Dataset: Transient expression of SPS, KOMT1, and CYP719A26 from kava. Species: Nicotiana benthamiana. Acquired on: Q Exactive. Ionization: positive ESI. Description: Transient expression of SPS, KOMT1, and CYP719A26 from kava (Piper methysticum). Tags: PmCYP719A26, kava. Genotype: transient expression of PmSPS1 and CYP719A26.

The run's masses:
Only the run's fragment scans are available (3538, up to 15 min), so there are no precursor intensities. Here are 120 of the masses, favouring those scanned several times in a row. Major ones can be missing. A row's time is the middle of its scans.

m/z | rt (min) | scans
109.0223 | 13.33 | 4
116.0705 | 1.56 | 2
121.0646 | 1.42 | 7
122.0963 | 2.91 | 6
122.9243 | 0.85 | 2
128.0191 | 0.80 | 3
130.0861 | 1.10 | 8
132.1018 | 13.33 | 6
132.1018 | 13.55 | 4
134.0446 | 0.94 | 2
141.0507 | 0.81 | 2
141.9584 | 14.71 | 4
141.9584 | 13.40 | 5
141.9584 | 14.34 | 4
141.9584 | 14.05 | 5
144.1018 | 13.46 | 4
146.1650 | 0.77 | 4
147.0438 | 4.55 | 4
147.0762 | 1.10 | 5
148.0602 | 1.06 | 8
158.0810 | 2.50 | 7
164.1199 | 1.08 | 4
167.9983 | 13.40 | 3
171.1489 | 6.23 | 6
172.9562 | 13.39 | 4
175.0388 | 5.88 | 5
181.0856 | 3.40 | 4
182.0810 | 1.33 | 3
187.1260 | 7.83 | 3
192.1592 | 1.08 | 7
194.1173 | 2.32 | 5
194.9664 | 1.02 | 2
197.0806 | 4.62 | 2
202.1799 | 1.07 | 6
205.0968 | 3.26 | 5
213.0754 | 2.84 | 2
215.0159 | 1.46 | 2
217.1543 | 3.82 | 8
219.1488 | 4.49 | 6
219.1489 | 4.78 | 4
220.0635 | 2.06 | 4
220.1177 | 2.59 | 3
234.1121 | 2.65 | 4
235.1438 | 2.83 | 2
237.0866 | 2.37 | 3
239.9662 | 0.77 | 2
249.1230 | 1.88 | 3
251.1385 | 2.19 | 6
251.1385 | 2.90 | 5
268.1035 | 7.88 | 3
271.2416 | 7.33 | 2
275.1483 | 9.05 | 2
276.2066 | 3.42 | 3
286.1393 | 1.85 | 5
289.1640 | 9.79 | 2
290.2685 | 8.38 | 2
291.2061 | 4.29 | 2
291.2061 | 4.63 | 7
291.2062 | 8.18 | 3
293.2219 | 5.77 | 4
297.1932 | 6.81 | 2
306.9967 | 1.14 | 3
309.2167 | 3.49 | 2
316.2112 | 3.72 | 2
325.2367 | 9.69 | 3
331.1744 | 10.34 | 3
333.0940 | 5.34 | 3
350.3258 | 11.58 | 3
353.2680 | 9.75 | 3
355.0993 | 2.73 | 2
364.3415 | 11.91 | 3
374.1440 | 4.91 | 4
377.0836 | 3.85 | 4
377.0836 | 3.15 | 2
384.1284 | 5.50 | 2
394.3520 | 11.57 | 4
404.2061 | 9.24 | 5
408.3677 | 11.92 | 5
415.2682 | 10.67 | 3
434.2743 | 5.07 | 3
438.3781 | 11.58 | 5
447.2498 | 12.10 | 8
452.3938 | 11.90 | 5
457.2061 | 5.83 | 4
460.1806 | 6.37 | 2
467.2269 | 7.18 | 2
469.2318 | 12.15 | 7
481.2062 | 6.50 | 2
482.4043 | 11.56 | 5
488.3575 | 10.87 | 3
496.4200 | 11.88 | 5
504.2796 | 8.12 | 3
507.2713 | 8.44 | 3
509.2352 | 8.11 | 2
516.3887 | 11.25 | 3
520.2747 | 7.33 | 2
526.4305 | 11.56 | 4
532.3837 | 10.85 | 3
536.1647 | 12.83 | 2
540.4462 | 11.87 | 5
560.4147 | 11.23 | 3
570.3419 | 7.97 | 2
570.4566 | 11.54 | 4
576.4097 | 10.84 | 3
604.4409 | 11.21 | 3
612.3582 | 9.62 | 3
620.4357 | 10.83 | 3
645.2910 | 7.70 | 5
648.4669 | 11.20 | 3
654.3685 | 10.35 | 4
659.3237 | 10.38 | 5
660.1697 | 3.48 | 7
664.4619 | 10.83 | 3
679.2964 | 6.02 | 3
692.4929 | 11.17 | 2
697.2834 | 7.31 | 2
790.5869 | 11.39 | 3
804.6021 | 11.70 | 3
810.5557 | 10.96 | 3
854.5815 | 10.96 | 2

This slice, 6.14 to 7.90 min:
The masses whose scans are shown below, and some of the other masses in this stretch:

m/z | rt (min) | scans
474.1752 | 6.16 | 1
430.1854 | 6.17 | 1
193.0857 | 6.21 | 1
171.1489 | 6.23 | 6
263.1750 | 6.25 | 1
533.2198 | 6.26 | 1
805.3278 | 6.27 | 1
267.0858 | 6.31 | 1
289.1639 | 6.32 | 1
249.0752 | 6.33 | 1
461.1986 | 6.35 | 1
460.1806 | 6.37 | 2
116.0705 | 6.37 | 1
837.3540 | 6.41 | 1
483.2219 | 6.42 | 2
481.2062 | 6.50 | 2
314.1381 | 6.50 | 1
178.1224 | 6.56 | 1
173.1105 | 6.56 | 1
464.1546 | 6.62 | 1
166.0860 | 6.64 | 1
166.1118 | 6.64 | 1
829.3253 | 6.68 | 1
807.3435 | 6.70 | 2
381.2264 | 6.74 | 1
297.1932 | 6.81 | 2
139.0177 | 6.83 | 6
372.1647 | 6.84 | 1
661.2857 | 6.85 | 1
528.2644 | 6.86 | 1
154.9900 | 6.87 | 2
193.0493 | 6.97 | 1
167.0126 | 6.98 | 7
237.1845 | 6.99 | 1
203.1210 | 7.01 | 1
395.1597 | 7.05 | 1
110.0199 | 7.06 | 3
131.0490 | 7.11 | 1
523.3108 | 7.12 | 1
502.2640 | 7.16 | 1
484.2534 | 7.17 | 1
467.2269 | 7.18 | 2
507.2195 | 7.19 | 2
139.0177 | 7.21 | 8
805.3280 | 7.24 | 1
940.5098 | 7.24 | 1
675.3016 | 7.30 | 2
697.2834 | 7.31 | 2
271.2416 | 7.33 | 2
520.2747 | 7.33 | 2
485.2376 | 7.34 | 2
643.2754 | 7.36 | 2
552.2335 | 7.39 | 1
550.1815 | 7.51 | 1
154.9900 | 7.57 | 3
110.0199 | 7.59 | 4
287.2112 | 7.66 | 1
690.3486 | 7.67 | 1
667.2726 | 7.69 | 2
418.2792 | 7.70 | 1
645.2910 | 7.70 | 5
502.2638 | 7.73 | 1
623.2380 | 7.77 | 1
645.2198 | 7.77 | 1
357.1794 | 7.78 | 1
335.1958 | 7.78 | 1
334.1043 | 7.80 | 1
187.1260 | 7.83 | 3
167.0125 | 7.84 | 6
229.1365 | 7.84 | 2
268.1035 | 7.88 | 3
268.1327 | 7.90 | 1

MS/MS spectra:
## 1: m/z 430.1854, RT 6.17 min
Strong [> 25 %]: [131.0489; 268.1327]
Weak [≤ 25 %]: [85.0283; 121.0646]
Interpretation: Ion formula C23H28NO7+; adduct and structure open. (p = 1.00). Class: Organooxygen compounds.
Assigned peaks:
  85.0283 C4H5O2+
  121.0646 C8H9O+
  131.0489 C9H7O+
  268.1327 C17H18NO2+

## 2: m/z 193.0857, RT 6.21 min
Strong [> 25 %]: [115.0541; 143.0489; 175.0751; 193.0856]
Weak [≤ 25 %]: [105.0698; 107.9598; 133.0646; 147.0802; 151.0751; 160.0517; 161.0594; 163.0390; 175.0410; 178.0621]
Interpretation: Ion formula C11H13O3+; adduct and structure open. (p = 1.00). Class: Cinnamic acids and derivatives.
Assigned peaks:
  105.0698 C8H9+ (loss of C3H4O3)
  115.0541 C9H7+ (loss of C2H6O3)
  133.0646 C9H9O+ (loss of C2H4O2)
  143.0489 C10H7O+
  147.0802 C10H11O+ (loss of CH2O2)
  151.0751 C9H11O2+ (loss of C2H2O)
  161.0594 C10H9O2+ (loss of CH4O)
  175.0751 C11H11O2+ (loss of H2O)
  193.0856 C11H13O3+ precursor

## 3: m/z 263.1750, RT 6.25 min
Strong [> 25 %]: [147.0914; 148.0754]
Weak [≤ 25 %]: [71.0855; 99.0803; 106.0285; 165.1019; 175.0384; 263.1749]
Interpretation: C15H23N2O2+; most likely C15H22N2O2 as [M+H]+. No structure assigned. (p = 0.99).
Assigned peaks:
  71.0855 C5H11+
  99.0803 C6H11O+
  106.0285 C6H4NO+
  147.0914 C9H11N2+
  148.0754 C9H10NO+
  165.1019 C9H13N2O+ (loss of C6H10O)
  263.1749 C15H23N2O2+ precursor
Candidates for C15H22N2O2 [M+H]+, with the chance of each:
  CCCCCC(=O)NCCCC(=O)c1cccnc1 (in silico) (0.13)
  something else (0.87)

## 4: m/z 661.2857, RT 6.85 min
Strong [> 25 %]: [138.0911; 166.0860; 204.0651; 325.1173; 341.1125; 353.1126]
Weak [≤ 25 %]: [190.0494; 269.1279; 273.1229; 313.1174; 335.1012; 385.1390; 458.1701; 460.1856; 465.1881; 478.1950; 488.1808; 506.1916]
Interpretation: C35H41N4O9+; most likely C35H40N4O9 as [M+H]+. No structure assigned. (p = 0.97). Class: Tetrapyrroles and derivatives.
Assigned peaks:
  138.0911 C8H12NO+
  166.0860 C9H12NO2+
  190.0494 C10H8NO3+
  204.0651 C11H10NO3+
  269.1279 C16H17N2O2+
  273.1229 C15H17N2O3+
  313.1174 C17H17N2O4+
  325.1173 C18H17N2O4+
  335.1012 C19H15N2O4+
  341.1125 C18H17N2O5+
  353.1126 C19H17N2O5+
  385.1390 C20H21N2O6+
  458.1701 C26H24N3O5+
  460.1856 C26H26N3O5+
  488.1808 C27H26N3O6+
  506.1916 C27H28N3O7+

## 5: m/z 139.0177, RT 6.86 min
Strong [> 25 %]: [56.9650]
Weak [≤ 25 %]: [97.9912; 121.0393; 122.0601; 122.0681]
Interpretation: Reads as calcium adduct ion (CaC4H7N2O+). This scan alone may not settle the call. (p = 0.90)

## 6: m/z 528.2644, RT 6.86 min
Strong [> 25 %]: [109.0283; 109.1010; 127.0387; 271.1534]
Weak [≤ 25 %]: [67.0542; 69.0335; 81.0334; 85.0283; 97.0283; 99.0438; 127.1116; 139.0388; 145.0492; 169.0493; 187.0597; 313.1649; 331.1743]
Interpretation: C22H42NO13+; most likely C22H38O13 as [M+NH4]+. No structure assigned. (p = 1.00). Class: Saccharolipids.
Assigned peaks:
  67.0542 C5H7+
  69.0335 C4H5O+
  81.0334 C5H5O+
  85.0283 C4H5O2+
  97.0283 C5H5O2+
  99.0438 C5H7O2+
  109.0283 C6H5O2+
  109.1010 C8H13+
  127.0387 C6H7O3+
  127.1116 C8H15O+
  139.0388 C7H7O3+
  145.0492 C6H9O4+
  169.0493 C8H9O4+
  187.0597 C8H11O5+
  271.1534 C14H23O5+
  331.1743 C16H27O7+

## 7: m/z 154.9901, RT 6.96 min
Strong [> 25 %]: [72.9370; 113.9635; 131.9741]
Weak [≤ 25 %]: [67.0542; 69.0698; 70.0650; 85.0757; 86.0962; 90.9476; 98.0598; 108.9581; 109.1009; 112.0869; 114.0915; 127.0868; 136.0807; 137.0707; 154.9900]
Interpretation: Reads as iron adduct ion (FeC4H7N2O+). (p = 0.94)

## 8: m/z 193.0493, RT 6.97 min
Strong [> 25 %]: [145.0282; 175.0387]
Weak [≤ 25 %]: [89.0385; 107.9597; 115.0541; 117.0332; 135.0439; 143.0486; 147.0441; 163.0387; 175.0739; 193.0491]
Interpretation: Tentatively Methylenedioxycinnamic acid, O=C(O)C=Cc1ccc2c(c1)OCO2 (C10H8O4, [M+H]+). (p = 0.62). Class: Cinnamic acids and derivatives.
Assigned peaks:
  145.0282 C9H5O2+ (loss of CH4O2)
  163.0387 C9H7O3+ (loss of CH2O)
  175.0387 C10H7O3+ (loss of H2O)
  193.0491 C10H9O4+ precursor
Candidates for C10H8O4 [M+H]+, with the chance of each:
  Methylenedioxycinnamic acid, O=C(O)C=Cc1ccc2c(c1)OCO2 (0.62)
  2-(1,3-benzodioxin-4-ylidene)acetic acid, O=C(O)C=C1OCOc2ccccc21 (0.06)
  something else (0.32)

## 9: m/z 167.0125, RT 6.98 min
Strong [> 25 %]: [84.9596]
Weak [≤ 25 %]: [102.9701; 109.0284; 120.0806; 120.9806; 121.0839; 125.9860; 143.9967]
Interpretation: Likely inorganic or metal-containing ion. This scan alone may not settle the call. (p = 0.78)

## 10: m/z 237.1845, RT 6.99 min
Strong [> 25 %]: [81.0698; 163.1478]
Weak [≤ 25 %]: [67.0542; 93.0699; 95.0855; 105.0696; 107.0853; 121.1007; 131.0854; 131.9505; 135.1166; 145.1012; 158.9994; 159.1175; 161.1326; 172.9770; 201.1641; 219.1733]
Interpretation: Ion formula C15H25O2+; adduct and structure open. (p = 0.99).
Assigned peaks:
  67.0542 C5H7+
  81.0698 C6H9+
  93.0699 C7H9+
  95.0855 C7H11+
  105.0696 C8H9+
  107.0853 C8H11+
  121.1007 C9H13+
  135.1166 C10H15+
  159.1175 C12H15+
  161.1326 C12H17+ (loss of C3H8O2)
  163.1478 C12H19+ (loss of C3H6O2)
  201.1641 C15H21+ (loss of 2 H2O)
  219.1733 C15H23O+ (loss of H2O)

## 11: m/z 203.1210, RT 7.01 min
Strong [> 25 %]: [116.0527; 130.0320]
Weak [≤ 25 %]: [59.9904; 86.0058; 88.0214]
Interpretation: Likely N,N-diethylmorpholine-4-carbothioamide, CCN(CC)C(=S)N1CCOCC1 (C9H18N2OS, [M+H]+). (p = 0.72). Class: Oxazinanes.
Assigned peaks:
  86.0058 C3H4NS+
  88.0214 C3H6NS+
  116.0527 C5H10NS+ (*C(=S)N(CC)CC)
  130.0320 C5H8NOS+ (*C(=S)N1CCOCC1)
Candidates for C9H18N2OS [M+H]+, with the chance of each:
  N,N-diethylmorpholine-4-carbothioamide, CCN(CC)C(=S)N1CCOCC1 (0.72)
  something else (0.28)

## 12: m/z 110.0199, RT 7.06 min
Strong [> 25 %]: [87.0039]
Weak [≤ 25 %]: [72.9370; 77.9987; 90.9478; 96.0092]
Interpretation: Likely inorganic or metal-containing ion. This scan alone may not settle the call. (p = 0.90)

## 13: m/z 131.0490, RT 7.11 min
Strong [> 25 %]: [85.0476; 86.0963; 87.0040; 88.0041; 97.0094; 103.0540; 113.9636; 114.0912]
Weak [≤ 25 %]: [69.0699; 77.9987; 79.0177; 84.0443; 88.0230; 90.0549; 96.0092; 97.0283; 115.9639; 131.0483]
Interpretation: Mass differences fit CO to 103.0540. Low-mass fragments fit 103.0540 C8H7+, 79.0177 C5H3O+, 69.0699 C5H9+.

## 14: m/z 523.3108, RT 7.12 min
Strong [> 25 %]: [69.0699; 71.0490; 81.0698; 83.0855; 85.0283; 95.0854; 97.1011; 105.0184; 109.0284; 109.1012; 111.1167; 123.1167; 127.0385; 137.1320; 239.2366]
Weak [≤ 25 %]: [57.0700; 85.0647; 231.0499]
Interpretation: C25H47O11+; most likely C25H46O11 as [M+H]+. No structure assigned. (p = 0.74).
Assigned peaks:
  57.0700 C4H9+
  69.0699 C5H9+
  71.0490 C4H7O+
  81.0698 C6H9+
  83.0855 C6H11+
  85.0283 C4H5O2+
  85.0647 C5H9O+
  95.0854 C7H11+
  97.1011 C7H13+
  105.0184 C3H5O4+
  109.0284 C6H5O2+
  109.1012 C8H13+
  111.1167 C8H15+
  123.1167 C9H15+
  127.0385 C6H7O3+
  137.1320 C10H17+
  231.0499 C9H11O7+
  239.2366 C16H31O+

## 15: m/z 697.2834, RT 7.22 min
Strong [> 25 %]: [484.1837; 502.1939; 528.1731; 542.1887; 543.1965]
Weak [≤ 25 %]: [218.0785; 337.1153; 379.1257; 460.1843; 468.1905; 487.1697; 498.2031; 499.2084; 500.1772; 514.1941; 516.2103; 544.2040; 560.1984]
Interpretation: C36H42N4NaO9+; most likely C36H42N4O9 as [M+Na]+. No structure assigned. (p = 0.89). Class: Tetrapyrroles and derivatives. This scan alone may not settle the call.
Assigned peaks:
  218.0785 C10H13NNaO3+
  337.1153 C17H18N2NaO4+
  379.1257 C19H20N2NaO5+
  468.1905 C28H26N3O4+
  484.1837 C26H27N3NaO5+
  487.1697 C24H27N2O9+
  500.1772 C26H27N3NaO6+
  502.1939 C26H29N3NaO6+
  514.1941 C27H29N3NaO6+
  516.2103 C27H31N3NaO6+
  528.1731 C27H27N3NaO7+
  542.1887 C28H29N3NaO7+
  543.1965 C28H30N3NaO7+•
  544.2040 C28H31N3NaO7+
  560.1984 C28H31N3NaO8+

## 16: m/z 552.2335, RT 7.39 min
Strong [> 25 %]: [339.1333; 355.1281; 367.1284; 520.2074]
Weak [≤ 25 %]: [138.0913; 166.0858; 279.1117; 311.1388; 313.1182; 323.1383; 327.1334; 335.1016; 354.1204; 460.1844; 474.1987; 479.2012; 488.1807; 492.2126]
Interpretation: C29H34N3O8+; most likely C29H33N3O8 as [M+H]+. No structure assigned. (p = 0.89). Class: Tetrapyrroles and derivatives.
Assigned peaks:
  138.0913 C8H12NO+
  166.0858 C9H12NO2+
  279.1117 C17H15N2O2+
  311.1388 C18H19N2O3+
  327.1334 C18H19N2O4+
  335.1016 C19H15N2O4+
  339.1333 C19H19N2O4+
  354.1204 C19H18N2O5+•
  355.1281 C19H19N2O5+
  367.1284 C20H19N2O5+
  488.1807 C27H26N3O6+
  492.2126 C27H30N3O6+ (loss of C2H4O2)
  520.2074 C28H30N3O7+ (loss of CH4O)

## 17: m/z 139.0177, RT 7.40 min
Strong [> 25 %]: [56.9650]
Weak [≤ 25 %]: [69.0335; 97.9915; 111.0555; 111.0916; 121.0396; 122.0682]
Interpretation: Reads as calcium adduct ion (CaC4H7N2O+). This scan alone may not settle the call. (p = 0.90)

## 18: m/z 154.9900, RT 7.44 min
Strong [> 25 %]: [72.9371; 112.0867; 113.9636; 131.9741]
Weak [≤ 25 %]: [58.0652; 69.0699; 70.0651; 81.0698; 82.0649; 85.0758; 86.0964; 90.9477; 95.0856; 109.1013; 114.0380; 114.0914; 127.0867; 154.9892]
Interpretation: Reads as iron adduct ion (FeC4H7N2O+). (p = 0.95)

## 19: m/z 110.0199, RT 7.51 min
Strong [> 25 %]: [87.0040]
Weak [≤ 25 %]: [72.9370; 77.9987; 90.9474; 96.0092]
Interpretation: Likely inorganic or metal-containing ion. This scan alone may not settle the call. (p = 0.90)

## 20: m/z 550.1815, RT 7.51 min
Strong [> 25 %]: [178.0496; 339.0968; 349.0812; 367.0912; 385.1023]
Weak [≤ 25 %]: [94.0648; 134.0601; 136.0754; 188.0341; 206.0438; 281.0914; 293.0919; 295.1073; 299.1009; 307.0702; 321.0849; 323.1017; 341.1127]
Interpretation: C28H28N3O9+; most likely C28H27N3O9 as [M+H]+. No structure assigned. (p = 0.79).
Assigned peaks:
  94.0648 C6H8N+
  134.0601 C8H8NO+
  136.0754 C8H10NO+
  178.0496 C9H8NO3+
  188.0341 C10H6NO3+
  206.0438 C10H8NO4+
  281.0914 C16H13N2O3+
  293.0919 C17H13N2O3+
  295.1073 C17H15N2O3+
  307.0702 C17H11N2O4+
  323.1017 C18H15N2O4+
  339.0968 C18H15N2O5+
  341.1127 C18H17N2O5+
  349.0812 C19H13N2O5+
  367.0912 C19H15N2O6+
  385.1023 C19H17N2O7+

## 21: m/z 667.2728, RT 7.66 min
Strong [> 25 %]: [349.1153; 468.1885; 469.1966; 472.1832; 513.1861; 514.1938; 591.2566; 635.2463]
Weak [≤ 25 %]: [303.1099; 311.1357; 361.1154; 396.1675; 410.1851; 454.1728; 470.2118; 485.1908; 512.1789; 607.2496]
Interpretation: C35H40N4NaO8+; most likely C35H40N4O8 as [M+Na]+. No structure assigned. (p = 0.91). Class: Tetrapyrroles and derivatives.
Assigned peaks:
  303.1099 C17H16N2NaO2+
  311.1357 C16H20N2NaO3+
  349.1153 C18H18N2NaO4+
  361.1154 C19H18N2NaO4+
  396.1675 C23H23N3NaO2+
  410.1851 C26H24N3O2+
  454.1728 C25H25N3NaO4+
  468.1885 C26H27N3NaO4+
  470.2118 C33H28NO2+
  472.1832 C25H27N3NaO5+
  485.1908 C25H29N2O8+
  512.1789 C27H27N3NaO6+
  513.1861 C27H28N3NaO6+•
  514.1938 C27H29N3NaO6+
  591.2566 C33H36N4NaO5+ (loss of C2H4O3)
  635.2463 C34H36N4NaO7+ (loss of CH4O)
Candidates for C35H40N4O8 [M+Na]+, with the chance of each:
  C=CC1=C(C)C(Cc2[nH]c(C3c4[nH]c(Cc5[nH]c(C=O)c(C)c5CCO)c(C)c4C(=O)C3C(=O)OC)c(CCC(=O)O)c2C)NC1=O (0.25)
  something else (0.75)

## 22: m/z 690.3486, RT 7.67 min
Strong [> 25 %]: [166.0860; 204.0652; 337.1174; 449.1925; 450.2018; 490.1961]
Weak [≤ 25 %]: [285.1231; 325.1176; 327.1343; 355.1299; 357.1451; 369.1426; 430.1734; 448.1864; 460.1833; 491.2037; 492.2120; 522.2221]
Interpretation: Best ion formula, uncertain: C37H48N5O8+. (p = 0.58).
Assigned peaks:
  166.0860 C9H12NO2+
  204.0652 C11H10NO3+
  285.1231 C16H17N2O3+
  325.1176 C18H17N2O4+
  327.1343 C18H19N2O4+
  337.1174 C19H17N2O4+
  357.1451 C19H21N2O5+
  369.1426 C18H19N5O4+•
  448.1864 C25H26N3O5+
  449.1925 C22H29N2O8+
  450.2018 C25H28N3O5+
  490.1961 C27H28N3O6+
  491.2037 C27H29N3O6+•
  492.2120 C27H30N3O6+
  522.2221 C28H32N3O7+

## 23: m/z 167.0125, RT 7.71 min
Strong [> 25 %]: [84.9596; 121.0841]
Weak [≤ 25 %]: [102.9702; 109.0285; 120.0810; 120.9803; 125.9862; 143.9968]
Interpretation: Likely inorganic or metal-containing ion. This scan alone may not settle the call. (p = 0.78)

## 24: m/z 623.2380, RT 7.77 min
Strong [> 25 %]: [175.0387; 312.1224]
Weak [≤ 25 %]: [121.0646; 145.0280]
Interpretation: Best ion formula, uncertain: C36H35N2O8+. This ion alone may not settle the call. (p = 0.54).
Assigned peaks:
  121.0646 C8H9O+
  175.0387 C10H7O3+
  312.1224 C18H18NO4+

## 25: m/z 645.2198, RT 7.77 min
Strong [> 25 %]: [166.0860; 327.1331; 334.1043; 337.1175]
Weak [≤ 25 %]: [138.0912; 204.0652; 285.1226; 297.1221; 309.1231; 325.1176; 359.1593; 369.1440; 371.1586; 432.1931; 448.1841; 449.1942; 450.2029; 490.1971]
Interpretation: Best ion formula, uncertain: C36H34N2NaO8+. This ion alone may not settle the call. (p = 0.68).
Assigned peaks:
  138.0912 C8H12NO+
  166.0860 C9H12NO2+
  204.0652 C11H10NO3+
  285.1226 C16H17N2O3+
  297.1221 C17H17N2O3+
  309.1231 C18H17N2O3+
  325.1176 C18H17N2O4+
  327.1331 C18H19N2O4+
  334.1043 C18H17NNaO4+
  337.1175 C19H17N2O4+
  359.1593 C19H23N2O5+
  369.1440 C20H21N2O5+
  371.1586 C20H23N2O5+
  432.1931 C28H27NNaO2+
  449.1942 C27H29O6+
  450.2029 C28H29NNaO3+
  490.1971 C30H29NNaO4+

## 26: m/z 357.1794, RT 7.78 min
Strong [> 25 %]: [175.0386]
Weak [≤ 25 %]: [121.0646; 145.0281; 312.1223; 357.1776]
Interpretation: Mass differences fit C2H7N to 312.1223. Low-mass fragments fit 121.0646 C8H9O+. Ranked ion formulas (unconfirmed): C20H25N2O4+, score 0.29.

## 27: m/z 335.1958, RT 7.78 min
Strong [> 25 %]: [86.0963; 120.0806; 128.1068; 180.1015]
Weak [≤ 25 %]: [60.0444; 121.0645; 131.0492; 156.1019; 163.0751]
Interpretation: Tentatively COC(=O)C(Cc1ccccc1)NC(=O)C(CC(C)C)NC(C)=O or a related isomer (C18H26N2O4, [M+H]+). (p = 0.63). Class: Carboxylic acids and derivatives.
Assigned peaks:
  86.0963 C5H12N+
  120.0806 C8H10N+
  128.1068 C7H14NO+
  163.0751 C10H11O2+
  180.1015 C10H14NO2+

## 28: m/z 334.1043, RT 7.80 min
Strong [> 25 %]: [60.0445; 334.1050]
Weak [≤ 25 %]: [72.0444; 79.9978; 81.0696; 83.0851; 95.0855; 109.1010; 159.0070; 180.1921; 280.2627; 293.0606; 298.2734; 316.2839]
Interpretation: Tentatively O=C(C=Cc1ccc2c(c1)OCO2)NCCc1ccc(O)cc1 (C18H17NO4, [M+Na]+). (p = 0.64). Class: Cinnamic acids and derivatives. This ion alone may not settle the call.
Assigned peaks:
  60.0445 C2H6NO+
  81.0696 C6H9+
  83.0851 C6H11+
  95.0855 C7H11+
  109.1010 C8H13+
  334.1050 C18H17NNaO4+ precursor

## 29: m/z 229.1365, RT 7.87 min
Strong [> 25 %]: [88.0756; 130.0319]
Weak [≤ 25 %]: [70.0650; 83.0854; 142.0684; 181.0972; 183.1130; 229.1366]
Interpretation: Likely N-cyclohexylmorpholine-4-carbothioamide, S=C(NC1CCCCC1)N1CCOCC1 (C11H20N2OS, [M+H]+). (p = 0.74). Class: Oxazinanes.
Assigned peaks:
  70.0650 C4H8N+
  83.0854 C6H11+ (*C1CCCCC1)
  88.0756 C4H10NO+ (*N1CCOCC1)
  130.0319 C5H8NOS+ (*C(=S)N1CCOCC1)
  229.1366 C11H21N2OS+ precursor
Candidates for C11H20N2OS [M+H]+, with the chance of each:
  N-cyclohexylmorpholine-4-carbothioamide, S=C(NC1CCCCC1)N1CCOCC1 (0.74)
  something else (0.26)

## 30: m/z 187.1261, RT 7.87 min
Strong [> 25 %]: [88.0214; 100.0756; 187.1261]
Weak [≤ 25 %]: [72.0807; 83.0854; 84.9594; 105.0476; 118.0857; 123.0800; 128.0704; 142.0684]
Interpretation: Likely 3-cyclohexyl-1,1-dimethylthiourea, CN(C)C(=S)NC1CCCCC1 (C9H18N2S, [M+H]+). (p = 0.73).
Assigned peaks:
  72.0807 C4H10N+
  83.0854 C6H11+ (*C1CCCCC1)
  88.0214 C3H6NS+ (loss of C6H13N)
  187.1261 C9H19N2S+ precursor
Candidates for C9H18N2S [M+H]+, with the chance of each:
  3-cyclohexyl-1,1-dimethylthiourea, CN(C)C(=S)NC1CCCCC1 (0.73)
  something else (0.27)

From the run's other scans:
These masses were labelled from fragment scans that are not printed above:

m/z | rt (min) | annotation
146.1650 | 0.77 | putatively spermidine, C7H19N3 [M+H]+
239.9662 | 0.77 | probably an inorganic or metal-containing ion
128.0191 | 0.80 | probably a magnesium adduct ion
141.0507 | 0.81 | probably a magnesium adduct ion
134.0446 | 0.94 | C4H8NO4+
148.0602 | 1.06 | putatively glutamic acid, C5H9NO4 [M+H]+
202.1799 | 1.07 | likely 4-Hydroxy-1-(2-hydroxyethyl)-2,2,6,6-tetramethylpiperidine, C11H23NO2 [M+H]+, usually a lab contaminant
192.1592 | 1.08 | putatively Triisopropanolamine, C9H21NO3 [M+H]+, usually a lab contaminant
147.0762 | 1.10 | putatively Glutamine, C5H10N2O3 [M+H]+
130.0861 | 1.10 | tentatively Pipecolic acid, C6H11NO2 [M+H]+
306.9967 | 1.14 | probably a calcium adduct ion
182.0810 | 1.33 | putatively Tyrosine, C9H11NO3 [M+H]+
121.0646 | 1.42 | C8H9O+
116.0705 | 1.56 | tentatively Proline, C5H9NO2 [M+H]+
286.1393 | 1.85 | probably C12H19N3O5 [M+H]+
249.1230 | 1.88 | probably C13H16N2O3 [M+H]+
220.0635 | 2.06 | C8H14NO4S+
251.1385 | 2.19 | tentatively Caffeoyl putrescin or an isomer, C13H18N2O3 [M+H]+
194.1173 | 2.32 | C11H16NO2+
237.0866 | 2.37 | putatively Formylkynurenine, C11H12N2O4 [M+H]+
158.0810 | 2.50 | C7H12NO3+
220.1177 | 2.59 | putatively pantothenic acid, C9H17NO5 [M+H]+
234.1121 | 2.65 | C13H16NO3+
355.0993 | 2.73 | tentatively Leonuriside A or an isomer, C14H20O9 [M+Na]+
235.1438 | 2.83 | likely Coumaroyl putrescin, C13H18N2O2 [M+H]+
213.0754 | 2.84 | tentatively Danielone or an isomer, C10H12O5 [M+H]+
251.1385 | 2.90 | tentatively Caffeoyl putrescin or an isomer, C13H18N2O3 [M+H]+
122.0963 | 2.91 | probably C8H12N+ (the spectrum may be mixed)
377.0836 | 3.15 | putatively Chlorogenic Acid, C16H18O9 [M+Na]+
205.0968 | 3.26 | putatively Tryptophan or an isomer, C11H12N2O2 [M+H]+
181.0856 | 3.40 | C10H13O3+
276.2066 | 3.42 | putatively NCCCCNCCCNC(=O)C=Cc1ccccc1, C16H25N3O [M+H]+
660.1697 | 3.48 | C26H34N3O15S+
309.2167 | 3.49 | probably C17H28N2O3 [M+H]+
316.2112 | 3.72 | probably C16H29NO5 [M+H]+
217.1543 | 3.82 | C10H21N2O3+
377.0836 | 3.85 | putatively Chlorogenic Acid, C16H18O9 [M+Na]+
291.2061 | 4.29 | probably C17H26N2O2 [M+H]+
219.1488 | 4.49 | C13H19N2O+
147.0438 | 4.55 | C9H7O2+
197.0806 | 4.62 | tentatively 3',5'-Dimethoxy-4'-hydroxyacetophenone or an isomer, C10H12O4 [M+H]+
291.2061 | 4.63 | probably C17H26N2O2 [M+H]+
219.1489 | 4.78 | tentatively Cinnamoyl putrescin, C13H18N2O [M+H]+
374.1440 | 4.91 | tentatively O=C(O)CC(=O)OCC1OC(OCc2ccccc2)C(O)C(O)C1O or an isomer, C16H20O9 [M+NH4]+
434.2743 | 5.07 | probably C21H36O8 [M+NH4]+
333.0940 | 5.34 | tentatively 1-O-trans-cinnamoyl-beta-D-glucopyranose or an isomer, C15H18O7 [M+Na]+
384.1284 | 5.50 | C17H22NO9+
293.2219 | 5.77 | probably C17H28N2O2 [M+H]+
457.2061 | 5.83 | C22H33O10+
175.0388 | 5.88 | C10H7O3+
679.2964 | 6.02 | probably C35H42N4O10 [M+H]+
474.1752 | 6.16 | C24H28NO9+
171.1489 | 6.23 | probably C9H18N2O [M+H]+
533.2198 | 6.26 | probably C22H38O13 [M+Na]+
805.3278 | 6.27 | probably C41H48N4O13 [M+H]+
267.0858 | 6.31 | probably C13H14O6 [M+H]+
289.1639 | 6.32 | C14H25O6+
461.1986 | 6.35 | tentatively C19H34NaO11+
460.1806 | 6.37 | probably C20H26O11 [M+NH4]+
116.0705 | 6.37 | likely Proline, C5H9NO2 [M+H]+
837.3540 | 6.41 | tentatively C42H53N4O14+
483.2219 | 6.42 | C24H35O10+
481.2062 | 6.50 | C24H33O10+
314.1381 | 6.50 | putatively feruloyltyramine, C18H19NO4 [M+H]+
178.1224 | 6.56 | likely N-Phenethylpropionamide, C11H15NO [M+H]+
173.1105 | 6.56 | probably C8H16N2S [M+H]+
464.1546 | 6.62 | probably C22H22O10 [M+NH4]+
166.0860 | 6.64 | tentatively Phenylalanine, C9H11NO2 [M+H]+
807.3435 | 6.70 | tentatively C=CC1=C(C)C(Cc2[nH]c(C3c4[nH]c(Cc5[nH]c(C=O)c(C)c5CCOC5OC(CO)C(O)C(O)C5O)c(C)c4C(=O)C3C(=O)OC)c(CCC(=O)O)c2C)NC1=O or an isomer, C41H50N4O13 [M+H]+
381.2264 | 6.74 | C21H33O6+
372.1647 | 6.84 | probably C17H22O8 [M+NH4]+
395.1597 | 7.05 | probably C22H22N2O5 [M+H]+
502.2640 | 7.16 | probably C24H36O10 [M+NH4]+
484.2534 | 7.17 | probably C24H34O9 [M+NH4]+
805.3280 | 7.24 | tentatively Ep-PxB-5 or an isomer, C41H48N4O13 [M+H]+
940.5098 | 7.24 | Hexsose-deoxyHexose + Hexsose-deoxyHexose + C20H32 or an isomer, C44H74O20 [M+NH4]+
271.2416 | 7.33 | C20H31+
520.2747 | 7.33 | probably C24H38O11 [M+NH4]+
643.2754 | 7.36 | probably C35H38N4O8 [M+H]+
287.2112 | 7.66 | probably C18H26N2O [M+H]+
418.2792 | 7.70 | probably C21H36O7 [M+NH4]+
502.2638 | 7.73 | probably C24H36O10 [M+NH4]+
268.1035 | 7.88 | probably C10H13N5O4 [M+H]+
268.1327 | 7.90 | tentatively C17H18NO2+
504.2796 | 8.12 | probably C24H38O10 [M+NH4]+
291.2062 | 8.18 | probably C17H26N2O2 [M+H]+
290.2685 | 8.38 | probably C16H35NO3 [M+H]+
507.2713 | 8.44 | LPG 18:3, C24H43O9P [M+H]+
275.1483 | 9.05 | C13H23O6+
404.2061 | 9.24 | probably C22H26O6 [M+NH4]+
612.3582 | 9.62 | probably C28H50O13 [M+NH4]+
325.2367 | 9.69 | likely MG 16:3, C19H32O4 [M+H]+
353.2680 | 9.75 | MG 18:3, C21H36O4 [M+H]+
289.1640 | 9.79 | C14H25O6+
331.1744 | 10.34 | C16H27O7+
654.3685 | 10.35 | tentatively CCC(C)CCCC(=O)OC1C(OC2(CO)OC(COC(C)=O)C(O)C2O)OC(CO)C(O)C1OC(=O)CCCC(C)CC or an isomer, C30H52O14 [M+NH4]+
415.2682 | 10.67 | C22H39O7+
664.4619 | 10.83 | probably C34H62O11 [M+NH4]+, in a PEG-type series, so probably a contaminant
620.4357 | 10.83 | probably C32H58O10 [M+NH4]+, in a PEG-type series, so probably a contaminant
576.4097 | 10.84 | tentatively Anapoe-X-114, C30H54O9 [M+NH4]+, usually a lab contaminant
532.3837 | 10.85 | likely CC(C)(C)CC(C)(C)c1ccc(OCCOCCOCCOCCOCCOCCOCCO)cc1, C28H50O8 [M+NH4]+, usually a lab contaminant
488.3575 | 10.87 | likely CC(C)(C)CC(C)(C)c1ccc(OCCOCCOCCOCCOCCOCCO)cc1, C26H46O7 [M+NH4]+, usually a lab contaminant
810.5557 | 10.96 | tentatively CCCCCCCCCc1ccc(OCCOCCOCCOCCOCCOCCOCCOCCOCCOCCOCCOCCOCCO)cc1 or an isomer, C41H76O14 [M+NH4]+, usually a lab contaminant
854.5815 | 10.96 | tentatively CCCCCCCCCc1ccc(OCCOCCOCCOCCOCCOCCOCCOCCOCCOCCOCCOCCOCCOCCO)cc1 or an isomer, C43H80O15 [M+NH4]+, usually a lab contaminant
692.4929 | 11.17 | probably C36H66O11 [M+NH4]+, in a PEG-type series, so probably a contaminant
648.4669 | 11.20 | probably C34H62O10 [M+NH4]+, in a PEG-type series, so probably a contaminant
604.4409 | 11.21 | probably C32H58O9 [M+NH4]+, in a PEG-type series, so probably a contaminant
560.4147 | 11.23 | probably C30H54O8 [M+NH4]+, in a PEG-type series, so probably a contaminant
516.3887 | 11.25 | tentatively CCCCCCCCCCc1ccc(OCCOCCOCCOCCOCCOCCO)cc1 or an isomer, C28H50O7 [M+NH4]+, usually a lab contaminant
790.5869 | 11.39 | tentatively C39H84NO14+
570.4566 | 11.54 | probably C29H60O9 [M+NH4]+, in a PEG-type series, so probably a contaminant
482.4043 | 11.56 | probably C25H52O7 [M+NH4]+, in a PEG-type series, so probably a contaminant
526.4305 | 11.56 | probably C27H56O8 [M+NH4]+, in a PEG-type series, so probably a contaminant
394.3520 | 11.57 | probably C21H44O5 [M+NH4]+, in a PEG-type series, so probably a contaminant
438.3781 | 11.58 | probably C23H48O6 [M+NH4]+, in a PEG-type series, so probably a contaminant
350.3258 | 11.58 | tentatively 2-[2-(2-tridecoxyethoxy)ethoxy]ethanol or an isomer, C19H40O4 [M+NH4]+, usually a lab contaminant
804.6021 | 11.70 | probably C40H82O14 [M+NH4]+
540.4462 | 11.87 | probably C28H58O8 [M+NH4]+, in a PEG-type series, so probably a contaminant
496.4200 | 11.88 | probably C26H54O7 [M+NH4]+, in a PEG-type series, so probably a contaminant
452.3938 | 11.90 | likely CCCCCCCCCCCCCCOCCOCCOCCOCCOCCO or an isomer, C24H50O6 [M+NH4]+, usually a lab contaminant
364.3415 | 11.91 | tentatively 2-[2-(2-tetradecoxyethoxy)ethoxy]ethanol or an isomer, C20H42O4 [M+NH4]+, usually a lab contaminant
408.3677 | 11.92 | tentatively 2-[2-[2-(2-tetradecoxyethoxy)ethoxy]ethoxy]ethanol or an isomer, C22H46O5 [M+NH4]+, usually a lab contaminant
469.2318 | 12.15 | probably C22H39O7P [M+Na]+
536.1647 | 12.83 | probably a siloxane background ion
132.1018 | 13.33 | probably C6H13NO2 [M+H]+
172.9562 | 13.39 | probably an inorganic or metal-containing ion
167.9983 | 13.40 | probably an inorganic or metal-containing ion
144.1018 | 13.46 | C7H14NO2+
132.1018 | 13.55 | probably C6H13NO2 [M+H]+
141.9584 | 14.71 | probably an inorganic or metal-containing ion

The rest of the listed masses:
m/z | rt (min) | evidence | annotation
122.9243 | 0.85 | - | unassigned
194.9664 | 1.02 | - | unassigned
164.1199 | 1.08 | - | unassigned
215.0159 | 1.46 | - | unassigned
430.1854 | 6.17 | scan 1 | C23H28NO7+
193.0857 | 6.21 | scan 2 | C11H13O3+
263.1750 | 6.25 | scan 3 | probably C15H22N2O2 [M+H]+
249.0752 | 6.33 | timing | probably [M+H-H2O]+ of the molecule that gives 267.0858 (C13H14O6)
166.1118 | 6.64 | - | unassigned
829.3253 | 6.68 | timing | probably [M+Na]+ of the molecule that gives 807.3435 (C41H50N4O13)
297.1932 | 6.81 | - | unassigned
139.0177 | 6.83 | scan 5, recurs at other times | probably a calcium adduct ion (perhaps background, or a peak's tail)
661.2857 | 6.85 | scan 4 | probably C35H40N4O9 [M+H]+
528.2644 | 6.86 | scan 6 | probably C22H38O13 [M+NH4]+
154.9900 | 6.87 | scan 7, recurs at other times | probably an iron adduct ion (perhaps background, or a peak's tail)
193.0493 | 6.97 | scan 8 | tentatively Methylenedioxycinnamic acid, C10H8O4 [M+H]+
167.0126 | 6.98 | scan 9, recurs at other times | probably an inorganic or metal-containing ion (perhaps background, or a peak's tail)
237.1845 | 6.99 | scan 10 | C15H25O2+
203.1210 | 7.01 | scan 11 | likely N,N-diethylmorpholine-4-carbothioamide, C9H18N2OS [M+H]+, usually a lab contaminant
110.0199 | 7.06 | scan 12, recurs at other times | probably an inorganic or metal-containing ion (perhaps background, or a peak's tail)
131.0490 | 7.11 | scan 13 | unassigned
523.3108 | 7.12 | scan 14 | probably C25H46O11 [M+H]+
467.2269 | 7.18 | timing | probably [M+H-H2O]+ of the molecule that gives 502.2640 (C24H36O10)
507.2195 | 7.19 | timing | probably [M+Na]+ of the molecule that gives 502.2640 (C24H36O10)
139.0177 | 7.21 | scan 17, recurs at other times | probably a calcium adduct ion (perhaps background, or a peak's tail)
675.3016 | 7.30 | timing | probably [M+H]+ of the molecule that gives 697.2834 (C36H42N4O9)
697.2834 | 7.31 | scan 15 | probably C36H42N4O9 [M+Na]+
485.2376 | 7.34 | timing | probably [M+H-H2O]+ of the molecule that gives 520.2747 (C24H38O11)
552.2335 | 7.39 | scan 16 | probably C29H33N3O8 [M+H]+
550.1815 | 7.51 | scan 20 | probably C28H27N3O9 [M+H]+
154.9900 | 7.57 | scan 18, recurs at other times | probably an iron adduct ion (perhaps background, or a peak's tail)
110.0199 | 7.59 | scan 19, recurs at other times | probably an inorganic or metal-containing ion (perhaps background, or a peak's tail)
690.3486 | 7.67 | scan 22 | tentatively C37H48N5O8+
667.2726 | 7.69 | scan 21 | probably C35H40N4O8 [M+Na]+
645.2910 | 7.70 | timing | probably [M+H]+ of the molecule that gives 667.2726 (C35H40N4O8)
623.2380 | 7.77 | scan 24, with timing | probably [2M+H]+ of the molecule that gives 334.1043 (tentatively O=C(C=Cc1ccc2c(c1)OCO2)NCCc1ccc(O)cc1)
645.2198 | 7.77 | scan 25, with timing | probably [2M+Na]+ of the molecule that gives 334.1043 (tentatively O=C(C=Cc1ccc2c(c1)OCO2)NCCc1ccc(O)cc1)
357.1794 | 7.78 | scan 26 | unassigned
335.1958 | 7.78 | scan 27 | tentatively COC(=O)C(Cc1ccccc1)NC(=O)C(CC(C)C)NC(C)=O or an isomer, C18H26N2O4 [M+H]+
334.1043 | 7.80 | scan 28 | tentatively O=C(C=Cc1ccc2c(c1)OCO2)NCCc1ccc(O)cc1, C18H17NO4 [M+Na]+
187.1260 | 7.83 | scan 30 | likely 3-cyclohexyl-1,1-dimethylthiourea, C9H18N2S [M+H]+
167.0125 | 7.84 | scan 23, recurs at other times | probably an inorganic or metal-containing ion (perhaps background, or a peak's tail)
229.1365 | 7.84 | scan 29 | likely N-cyclohexylmorpholine-4-carbothioamide, C11H20N2OS [M+H]+, usually a lab contaminant
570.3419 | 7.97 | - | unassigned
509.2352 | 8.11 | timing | probably [M+Na]+ of the molecule that gives 504.2796 (C24H38O10)
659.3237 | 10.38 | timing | probably [M+Na]+ of the molecule that gives 654.3685 (C30H52O14)
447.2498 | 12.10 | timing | probably [M+H]+ of the molecule that gives 469.2318 (C22H39O7P)
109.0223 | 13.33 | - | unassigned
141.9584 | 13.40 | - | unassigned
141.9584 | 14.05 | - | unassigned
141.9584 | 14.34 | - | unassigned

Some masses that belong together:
- At 6.31 min, 2 masses probably come from one molecule, C13H14O6: 267.0858 [M+H]+ and 249.0752 [M+H-H2O]+.
- At 6.70 min, 2 masses probably come from one molecule, tentatively C=CC1=C(C)C(Cc2[nH]c(C3c4[nH]c(Cc5[nH]c(C=O)c(C)c5CCOC5OC(CO)C(O)C(O)C5O)c(C)c4C(=O)C3C(=O)OC)c(CCC(=O)O)c2C)NC1=O or an isomer (C41H50N4O13): 807.3435 [M+H]+ and 829.3253 [M+Na]+.
- At 7.16 min, 3 masses probably come from one molecule, C24H36O10: 502.2640 [M+NH4]+, 507.2195 [M+Na]+ and 467.2269 [M+H-H2O]+.
- At 7.31 min, 2 masses probably come from one molecule, C36H42N4O9: 697.2834 [M+Na]+ and 675.3016 [M+H]+.
- At 7.33 min, 2 masses probably come from one molecule, C24H38O11: 520.2747 [M+NH4]+ and 485.2376 [M+H-H2O]+.
- At 7.69 min, 2 masses probably come from one molecule, C35H40N4O8: 667.2726 [M+Na]+ and 645.2910 [M+H]+.
- At 7.80 min, 3 masses probably come from one molecule, tentatively O=C(C=Cc1ccc2c(c1)OCO2)NCCc1ccc(O)cc1 (C18H17NO4): 334.1043 [M+Na]+, 623.2380 [2M+H]+ and 645.2198 [2M+Na]+.
- At 8.12 min, 2 masses probably come from one molecule, C24H38O10: 504.2796 [M+NH4]+ and 509.2352 [M+Na]+.
- At 10.35 min, 2 masses probably come from one molecule, tentatively CCC(C)CCCC(=O)OC1C(OC2(CO)OC(COC(C)=O)C(O)C2O)OC(CO)C(O)C1OC(=O)CCCC(C)CC or an isomer (C30H52O14): 654.3685 [M+NH4]+ and 659.3237 [M+Na]+.
- At 12.15 min, 2 masses probably come from one molecule, C22H39O7P: 469.2318 [M+Na]+ and 447.2498 [M+H]+.